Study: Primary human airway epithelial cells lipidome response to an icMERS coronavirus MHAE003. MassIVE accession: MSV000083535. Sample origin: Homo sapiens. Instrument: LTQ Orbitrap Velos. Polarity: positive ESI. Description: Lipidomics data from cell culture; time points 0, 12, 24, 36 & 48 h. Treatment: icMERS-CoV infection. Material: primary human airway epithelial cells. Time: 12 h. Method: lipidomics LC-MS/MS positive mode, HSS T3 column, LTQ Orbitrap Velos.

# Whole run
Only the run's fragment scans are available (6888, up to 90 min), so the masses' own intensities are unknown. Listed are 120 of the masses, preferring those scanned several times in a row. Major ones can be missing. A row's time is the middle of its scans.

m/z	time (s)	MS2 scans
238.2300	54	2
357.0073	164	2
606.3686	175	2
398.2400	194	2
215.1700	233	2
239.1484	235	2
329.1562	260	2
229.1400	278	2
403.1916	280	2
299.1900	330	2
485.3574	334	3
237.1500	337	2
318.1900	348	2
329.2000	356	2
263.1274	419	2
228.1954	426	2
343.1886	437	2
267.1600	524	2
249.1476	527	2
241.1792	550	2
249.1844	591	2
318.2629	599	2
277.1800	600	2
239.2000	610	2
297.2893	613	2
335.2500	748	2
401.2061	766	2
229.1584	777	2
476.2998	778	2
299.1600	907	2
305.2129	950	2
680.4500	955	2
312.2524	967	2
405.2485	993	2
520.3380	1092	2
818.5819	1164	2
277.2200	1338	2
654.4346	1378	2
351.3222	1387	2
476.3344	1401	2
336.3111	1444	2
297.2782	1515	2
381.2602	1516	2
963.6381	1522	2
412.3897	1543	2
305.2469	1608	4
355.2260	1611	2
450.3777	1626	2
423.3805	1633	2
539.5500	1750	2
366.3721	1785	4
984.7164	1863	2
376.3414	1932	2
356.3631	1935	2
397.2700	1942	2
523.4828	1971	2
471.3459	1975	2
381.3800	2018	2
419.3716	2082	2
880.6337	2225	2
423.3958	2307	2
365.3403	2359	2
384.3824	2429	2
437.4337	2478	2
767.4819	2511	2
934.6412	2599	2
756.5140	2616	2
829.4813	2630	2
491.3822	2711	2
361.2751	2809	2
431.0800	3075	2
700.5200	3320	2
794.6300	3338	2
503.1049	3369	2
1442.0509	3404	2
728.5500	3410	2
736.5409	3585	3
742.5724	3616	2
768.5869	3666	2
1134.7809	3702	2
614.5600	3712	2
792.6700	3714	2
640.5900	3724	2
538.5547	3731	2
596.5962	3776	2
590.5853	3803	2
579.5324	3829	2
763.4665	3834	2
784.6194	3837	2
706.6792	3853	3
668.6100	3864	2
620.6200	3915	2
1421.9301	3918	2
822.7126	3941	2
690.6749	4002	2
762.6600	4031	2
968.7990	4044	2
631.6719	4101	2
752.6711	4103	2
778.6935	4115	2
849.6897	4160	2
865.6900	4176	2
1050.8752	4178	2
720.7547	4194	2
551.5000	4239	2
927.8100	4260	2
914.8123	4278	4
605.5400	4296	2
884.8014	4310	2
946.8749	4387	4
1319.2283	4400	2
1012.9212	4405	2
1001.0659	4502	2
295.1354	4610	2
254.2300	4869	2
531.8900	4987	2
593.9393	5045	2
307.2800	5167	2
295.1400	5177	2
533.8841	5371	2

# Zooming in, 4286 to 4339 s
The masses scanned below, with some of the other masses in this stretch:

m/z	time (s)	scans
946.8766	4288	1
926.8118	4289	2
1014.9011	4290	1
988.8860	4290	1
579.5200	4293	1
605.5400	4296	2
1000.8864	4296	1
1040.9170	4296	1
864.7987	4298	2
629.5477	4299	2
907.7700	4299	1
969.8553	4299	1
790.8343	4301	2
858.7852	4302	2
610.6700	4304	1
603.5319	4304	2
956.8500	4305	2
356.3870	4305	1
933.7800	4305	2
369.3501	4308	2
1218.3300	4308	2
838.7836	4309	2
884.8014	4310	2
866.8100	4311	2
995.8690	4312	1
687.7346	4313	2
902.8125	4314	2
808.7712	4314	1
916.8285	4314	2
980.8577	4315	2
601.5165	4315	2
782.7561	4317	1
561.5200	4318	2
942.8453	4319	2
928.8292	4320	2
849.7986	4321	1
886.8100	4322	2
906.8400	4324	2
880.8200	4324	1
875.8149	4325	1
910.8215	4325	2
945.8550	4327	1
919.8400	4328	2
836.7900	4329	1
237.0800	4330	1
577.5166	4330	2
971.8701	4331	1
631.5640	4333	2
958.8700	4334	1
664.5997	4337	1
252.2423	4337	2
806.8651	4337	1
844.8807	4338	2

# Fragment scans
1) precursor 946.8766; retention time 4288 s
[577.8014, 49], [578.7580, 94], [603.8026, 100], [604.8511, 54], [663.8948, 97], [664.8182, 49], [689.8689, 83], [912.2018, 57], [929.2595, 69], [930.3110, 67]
Ion formula probably C60H116NO6+.

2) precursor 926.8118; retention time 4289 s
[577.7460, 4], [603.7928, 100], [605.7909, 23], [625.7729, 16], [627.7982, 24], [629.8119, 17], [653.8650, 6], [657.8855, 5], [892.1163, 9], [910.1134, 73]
Ion formula probably C59H108NO6+.

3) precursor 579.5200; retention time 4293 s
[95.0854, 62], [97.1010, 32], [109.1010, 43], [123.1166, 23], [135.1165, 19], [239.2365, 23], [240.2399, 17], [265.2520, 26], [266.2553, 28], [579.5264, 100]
By mass alone: 135.1165 C10H15+, 123.1166 C9H15+, 109.1010 C8H13+, 97.1010 C7H13+, 95.0854 C7H11+. No formula scored well. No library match.

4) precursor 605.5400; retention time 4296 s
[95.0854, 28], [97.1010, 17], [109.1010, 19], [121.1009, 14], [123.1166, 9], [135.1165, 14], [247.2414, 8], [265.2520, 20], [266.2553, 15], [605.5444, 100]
By mass alone: 135.1165 C10H15+, 121.1009 C9H13+, 109.1010 C8H13+, 97.1010 C7H13+, 95.0854 C7H11+. Candidate ion formulas, none certain: C39H74O2P+, score 0.78. If right, neutral C39H73O2P, [M+H]+. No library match.

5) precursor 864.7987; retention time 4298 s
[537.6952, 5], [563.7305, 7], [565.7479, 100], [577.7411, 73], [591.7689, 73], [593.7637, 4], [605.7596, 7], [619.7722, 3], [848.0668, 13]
Composition C54H106NO6+; not identified further. A better scan would help confirm this.

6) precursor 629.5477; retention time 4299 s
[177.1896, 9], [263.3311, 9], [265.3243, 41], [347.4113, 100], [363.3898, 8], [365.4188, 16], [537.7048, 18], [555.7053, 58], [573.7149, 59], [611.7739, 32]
Composition C41H73O4+; not identified further. A better scan would help confirm this.

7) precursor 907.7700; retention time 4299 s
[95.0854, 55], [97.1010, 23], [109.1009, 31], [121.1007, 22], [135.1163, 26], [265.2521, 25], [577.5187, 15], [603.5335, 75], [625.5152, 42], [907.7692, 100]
Ion formula probably C57H104NaO6+.

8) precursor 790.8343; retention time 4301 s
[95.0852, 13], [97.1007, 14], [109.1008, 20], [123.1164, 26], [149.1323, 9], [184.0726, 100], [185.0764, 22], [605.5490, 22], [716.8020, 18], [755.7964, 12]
Precursor loses H2O + NH3 to 755.7964. By mass alone: 149.1323 C11H17+, 123.1164 C9H15+, 109.1008 C8H13+, 97.1007 C7H13+, 95.0852 C7H11+. No formula scored well. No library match.

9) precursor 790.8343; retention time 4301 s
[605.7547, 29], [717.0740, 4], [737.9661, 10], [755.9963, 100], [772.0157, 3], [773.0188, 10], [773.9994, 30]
Ion formula probably C53H108NO2+. A better scan would help confirm this. Some main peaks are unassigned, so the spectrum may be mixed.

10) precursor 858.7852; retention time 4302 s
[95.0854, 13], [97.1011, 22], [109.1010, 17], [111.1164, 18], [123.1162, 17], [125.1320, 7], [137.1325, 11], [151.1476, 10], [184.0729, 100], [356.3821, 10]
By mass alone: 123.1162 C9H15+, 111.1164 C8H15+, 109.1010 C8H13+, 97.1011 C7H13+, 95.0854 C7H11+. No formula scored well. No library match.

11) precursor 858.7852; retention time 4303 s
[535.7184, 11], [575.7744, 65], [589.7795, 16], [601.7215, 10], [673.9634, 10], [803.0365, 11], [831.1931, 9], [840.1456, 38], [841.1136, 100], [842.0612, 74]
Ion formula probably C55H104NO5+. A better scan would help confirm this. Some main peaks are unassigned, so the spectrum may be mixed.

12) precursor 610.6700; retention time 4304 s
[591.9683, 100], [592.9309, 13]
Likely inorganic or metal-containing ion. A better scan would help confirm this. (p = 0.77)

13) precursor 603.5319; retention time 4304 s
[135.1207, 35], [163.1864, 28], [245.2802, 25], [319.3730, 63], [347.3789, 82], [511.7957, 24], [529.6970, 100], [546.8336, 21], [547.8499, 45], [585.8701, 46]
Ion formula probably C39H71O4+.

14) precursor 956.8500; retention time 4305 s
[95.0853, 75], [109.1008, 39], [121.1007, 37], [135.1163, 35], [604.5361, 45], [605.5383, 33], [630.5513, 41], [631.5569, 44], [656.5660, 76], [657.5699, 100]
Ion formula probably C61H112NO6+. The selected precursor is its M+2 isotope peak. (p = 0.66)

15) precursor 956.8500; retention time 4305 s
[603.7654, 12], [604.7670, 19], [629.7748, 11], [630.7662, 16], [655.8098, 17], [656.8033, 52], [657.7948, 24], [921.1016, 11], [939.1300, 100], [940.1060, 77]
Ion formula probably C61H112NO6+. The selected precursor is its M+2 isotope peak.

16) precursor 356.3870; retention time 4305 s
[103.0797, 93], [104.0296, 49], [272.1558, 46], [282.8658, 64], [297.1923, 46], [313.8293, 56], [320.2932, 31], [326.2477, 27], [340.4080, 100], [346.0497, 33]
Ion formula probably C23H50NO+. A better scan would help confirm this. Some main peaks are unassigned, so the spectrum may be mixed.

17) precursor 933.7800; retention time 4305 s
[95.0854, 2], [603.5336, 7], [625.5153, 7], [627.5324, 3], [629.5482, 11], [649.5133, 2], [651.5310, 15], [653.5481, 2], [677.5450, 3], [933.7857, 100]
Peaks explained: 677.5450 C43H74NaO4+, 649.5133 C41H70NaO4+, 95.0854 C7H11+. Ion formula probably C59H106NaO6+.

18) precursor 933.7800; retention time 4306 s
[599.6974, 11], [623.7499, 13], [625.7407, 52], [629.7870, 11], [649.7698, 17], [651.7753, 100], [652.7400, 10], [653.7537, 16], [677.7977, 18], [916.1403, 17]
Ion formula probably C59H106NaO6+. This ion alone may not settle the call.

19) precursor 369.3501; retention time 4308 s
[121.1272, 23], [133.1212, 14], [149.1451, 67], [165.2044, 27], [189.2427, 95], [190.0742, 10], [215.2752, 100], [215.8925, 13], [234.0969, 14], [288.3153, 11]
Composition C27H45+; not identified further. A better scan would help confirm this. Some main peaks are unassigned, so the spectrum may be mixed.

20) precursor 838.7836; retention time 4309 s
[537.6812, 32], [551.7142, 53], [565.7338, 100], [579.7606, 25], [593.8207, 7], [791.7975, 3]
Ion formula probably C52H104NO6+.

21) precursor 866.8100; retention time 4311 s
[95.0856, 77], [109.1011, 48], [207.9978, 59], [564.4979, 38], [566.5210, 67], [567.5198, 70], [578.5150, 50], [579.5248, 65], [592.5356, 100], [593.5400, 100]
By mass alone: 109.1011 C8H13+, 95.0856 C7H11+. No formula scored well. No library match.

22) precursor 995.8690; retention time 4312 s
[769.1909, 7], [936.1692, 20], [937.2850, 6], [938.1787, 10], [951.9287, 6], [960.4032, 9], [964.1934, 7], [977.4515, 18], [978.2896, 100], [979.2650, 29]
Ion formula probably C63H115N2O6+. This ion alone may not settle the call.

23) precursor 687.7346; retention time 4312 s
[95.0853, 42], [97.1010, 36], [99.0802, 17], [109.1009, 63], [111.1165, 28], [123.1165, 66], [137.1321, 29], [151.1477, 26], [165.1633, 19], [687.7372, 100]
By mass alone: 137.1321 C10H17+, 123.1165 C9H15+, 109.1009 C8H13+, 97.1010 C7H13+, 95.0853 C7H11+. Candidate ion formulas, none certain: C48H95O+, score 0.50. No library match.

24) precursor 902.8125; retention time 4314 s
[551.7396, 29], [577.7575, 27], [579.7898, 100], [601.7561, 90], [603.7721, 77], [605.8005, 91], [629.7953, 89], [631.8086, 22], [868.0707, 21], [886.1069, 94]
Ion formula probably C57H108NO6+.

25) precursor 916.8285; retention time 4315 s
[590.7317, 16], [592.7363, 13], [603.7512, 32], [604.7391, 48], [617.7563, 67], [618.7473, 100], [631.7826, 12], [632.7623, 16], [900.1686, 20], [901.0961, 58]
Ion formula probably C58H110NO6+.

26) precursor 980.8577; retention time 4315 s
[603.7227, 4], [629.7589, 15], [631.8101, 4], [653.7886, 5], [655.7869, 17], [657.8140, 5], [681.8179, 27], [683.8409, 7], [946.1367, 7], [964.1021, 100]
Ion formula probably C63H114NO6+. A better scan would help confirm this. Some main peaks are unassigned, so the spectrum may be mixed.

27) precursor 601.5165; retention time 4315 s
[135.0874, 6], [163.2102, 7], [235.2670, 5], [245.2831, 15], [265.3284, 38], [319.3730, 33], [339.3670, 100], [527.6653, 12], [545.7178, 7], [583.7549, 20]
Composition C39H69O4+; not identified further. A better scan would help confirm this. Some main peaks are unassigned, so the spectrum may be mixed.

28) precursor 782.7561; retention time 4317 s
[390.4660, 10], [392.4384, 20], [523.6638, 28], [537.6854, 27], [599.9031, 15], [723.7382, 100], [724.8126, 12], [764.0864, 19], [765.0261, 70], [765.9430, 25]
Ion formula probably C49H100NO5+.

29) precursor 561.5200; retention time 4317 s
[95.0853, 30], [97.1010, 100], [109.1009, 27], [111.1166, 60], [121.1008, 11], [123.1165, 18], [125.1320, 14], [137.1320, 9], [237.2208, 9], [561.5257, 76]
By mass alone: 123.1165 C9H15+, 111.1166 C8H15+, 109.1009 C8H13+, 97.1010 C7H13+, 95.0853 C7H11+. Candidate ion formulas, none certain: C37H69O3+, score 0.46. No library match.

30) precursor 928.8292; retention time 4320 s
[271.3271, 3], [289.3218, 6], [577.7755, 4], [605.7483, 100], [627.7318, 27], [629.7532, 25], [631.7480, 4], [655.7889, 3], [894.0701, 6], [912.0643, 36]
Ion formula probably C59H110NO6+.

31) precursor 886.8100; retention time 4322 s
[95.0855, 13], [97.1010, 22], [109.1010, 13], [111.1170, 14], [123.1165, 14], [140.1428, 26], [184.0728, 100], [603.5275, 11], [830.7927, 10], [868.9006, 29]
By mass alone: 140.1428 C9H18N+, 123.1165 C9H15+, 111.1170 C8H15+, 109.1010 C8H13+, 97.1010 C7H13+. No formula scored well. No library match.

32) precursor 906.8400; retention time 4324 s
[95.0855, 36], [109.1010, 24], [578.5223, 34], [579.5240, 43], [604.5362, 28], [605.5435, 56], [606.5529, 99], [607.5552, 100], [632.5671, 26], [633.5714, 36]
Ion formula probably C57H112NO6+. (p = 0.75) Class: Glycerolipids.

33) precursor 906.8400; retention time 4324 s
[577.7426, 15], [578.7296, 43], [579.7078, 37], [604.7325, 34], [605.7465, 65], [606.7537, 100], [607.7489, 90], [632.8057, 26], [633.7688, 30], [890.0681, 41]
Ion formula probably C57H112NO6+. A better scan would help confirm this.

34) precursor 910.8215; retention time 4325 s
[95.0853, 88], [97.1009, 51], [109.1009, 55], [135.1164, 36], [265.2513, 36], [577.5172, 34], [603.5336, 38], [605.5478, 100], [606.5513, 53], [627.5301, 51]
Ion formula probably C59H108NO5+. This ion alone may not settle the call. (p = 0.51)

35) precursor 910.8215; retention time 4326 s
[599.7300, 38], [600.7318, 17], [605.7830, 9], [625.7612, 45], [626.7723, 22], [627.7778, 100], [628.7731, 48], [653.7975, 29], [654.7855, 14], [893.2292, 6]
Ion formula probably C59H108NO5+. A better scan would help confirm this.

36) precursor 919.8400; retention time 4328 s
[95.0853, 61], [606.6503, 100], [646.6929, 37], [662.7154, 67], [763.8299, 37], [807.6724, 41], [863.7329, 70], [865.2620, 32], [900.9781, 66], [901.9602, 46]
By mass alone: 95.0853 C7H11+. No formula scored well. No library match.

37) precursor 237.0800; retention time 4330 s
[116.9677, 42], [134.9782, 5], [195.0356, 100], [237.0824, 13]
Likely inorganic or metal-containing ion. (p = 0.93)

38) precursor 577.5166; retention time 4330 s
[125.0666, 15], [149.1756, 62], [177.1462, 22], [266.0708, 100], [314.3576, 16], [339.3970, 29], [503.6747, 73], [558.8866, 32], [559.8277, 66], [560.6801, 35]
Composition C37H69O4+; not identified further. A better scan would help confirm this.

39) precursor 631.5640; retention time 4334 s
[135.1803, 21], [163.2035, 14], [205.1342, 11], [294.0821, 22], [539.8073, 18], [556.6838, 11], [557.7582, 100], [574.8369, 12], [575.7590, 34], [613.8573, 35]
Composition C41H75O4+; not identified further. A better scan would help confirm this.

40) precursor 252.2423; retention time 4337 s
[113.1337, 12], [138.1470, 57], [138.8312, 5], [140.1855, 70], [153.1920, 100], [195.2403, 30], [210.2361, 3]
Composition C15H30N3+; not identified further. A better scan would help confirm this. Some main peaks are unassigned, so the spectrum may be mixed.

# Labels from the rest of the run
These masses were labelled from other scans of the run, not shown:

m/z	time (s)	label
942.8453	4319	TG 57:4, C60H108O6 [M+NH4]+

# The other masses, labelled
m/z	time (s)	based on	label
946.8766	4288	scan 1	tentatively C60H116NO6+
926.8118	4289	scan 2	tentatively C59H108NO6+
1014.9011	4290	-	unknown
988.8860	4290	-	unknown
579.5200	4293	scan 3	unknown
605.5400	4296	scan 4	unknown
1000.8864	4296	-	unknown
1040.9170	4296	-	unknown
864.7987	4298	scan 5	probably C54H106NO6+
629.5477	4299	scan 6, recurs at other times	probably C41H73O4+ (perhaps background, or a peak's tail)
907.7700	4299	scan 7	tentatively C57H104NaO6+
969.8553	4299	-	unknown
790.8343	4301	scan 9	tentatively C53H108NO2+ (the spectrum may be mixed)
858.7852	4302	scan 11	tentatively C55H104NO5+ (the spectrum may be mixed)
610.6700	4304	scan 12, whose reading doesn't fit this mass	unknown
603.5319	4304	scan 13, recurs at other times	tentatively C39H71O4+ (perhaps background, or a peak's tail)
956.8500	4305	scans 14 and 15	perhaps an isotope peak of C61H112NO6+
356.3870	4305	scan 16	tentatively C23H50NO+ (the spectrum may be mixed)
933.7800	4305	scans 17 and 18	tentatively C59H106NaO6+
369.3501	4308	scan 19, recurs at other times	probably C27H45+ (the spectrum may be mixed) (perhaps background, or a peak's tail)
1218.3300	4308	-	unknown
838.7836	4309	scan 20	tentatively C52H104NO6+
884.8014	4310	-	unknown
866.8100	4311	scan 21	unknown
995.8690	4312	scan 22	tentatively C63H115N2O6+
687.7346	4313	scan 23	unknown
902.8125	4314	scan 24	tentatively C57H108NO6+
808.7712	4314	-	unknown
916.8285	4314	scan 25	tentatively C58H110NO6+
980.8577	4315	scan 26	tentatively C63H114NO6+ (the spectrum may be mixed)
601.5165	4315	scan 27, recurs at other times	probably C39H69O4+ (the spectrum may be mixed) (perhaps background, or a peak's tail)
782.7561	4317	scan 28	tentatively C49H100NO5+
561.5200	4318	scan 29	unknown
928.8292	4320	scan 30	tentatively C59H110NO6+
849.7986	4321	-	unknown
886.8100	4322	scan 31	unknown
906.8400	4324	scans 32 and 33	tentatively C57H112NO6+
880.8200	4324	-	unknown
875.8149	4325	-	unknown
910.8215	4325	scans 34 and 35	tentatively C59H108NO5+
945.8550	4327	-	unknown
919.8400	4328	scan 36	unknown
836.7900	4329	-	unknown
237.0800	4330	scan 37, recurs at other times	probably an inorganic or metal-containing ion (perhaps background, or a peak's tail)
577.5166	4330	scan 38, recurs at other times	probably C37H69O4+ (perhaps background, or a peak's tail)
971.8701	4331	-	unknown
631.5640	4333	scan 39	probably C41H75O4+
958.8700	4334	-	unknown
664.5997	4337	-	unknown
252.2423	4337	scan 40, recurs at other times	probably C15H30N3+ (the spectrum may be mixed) (perhaps background, or a peak's tail)
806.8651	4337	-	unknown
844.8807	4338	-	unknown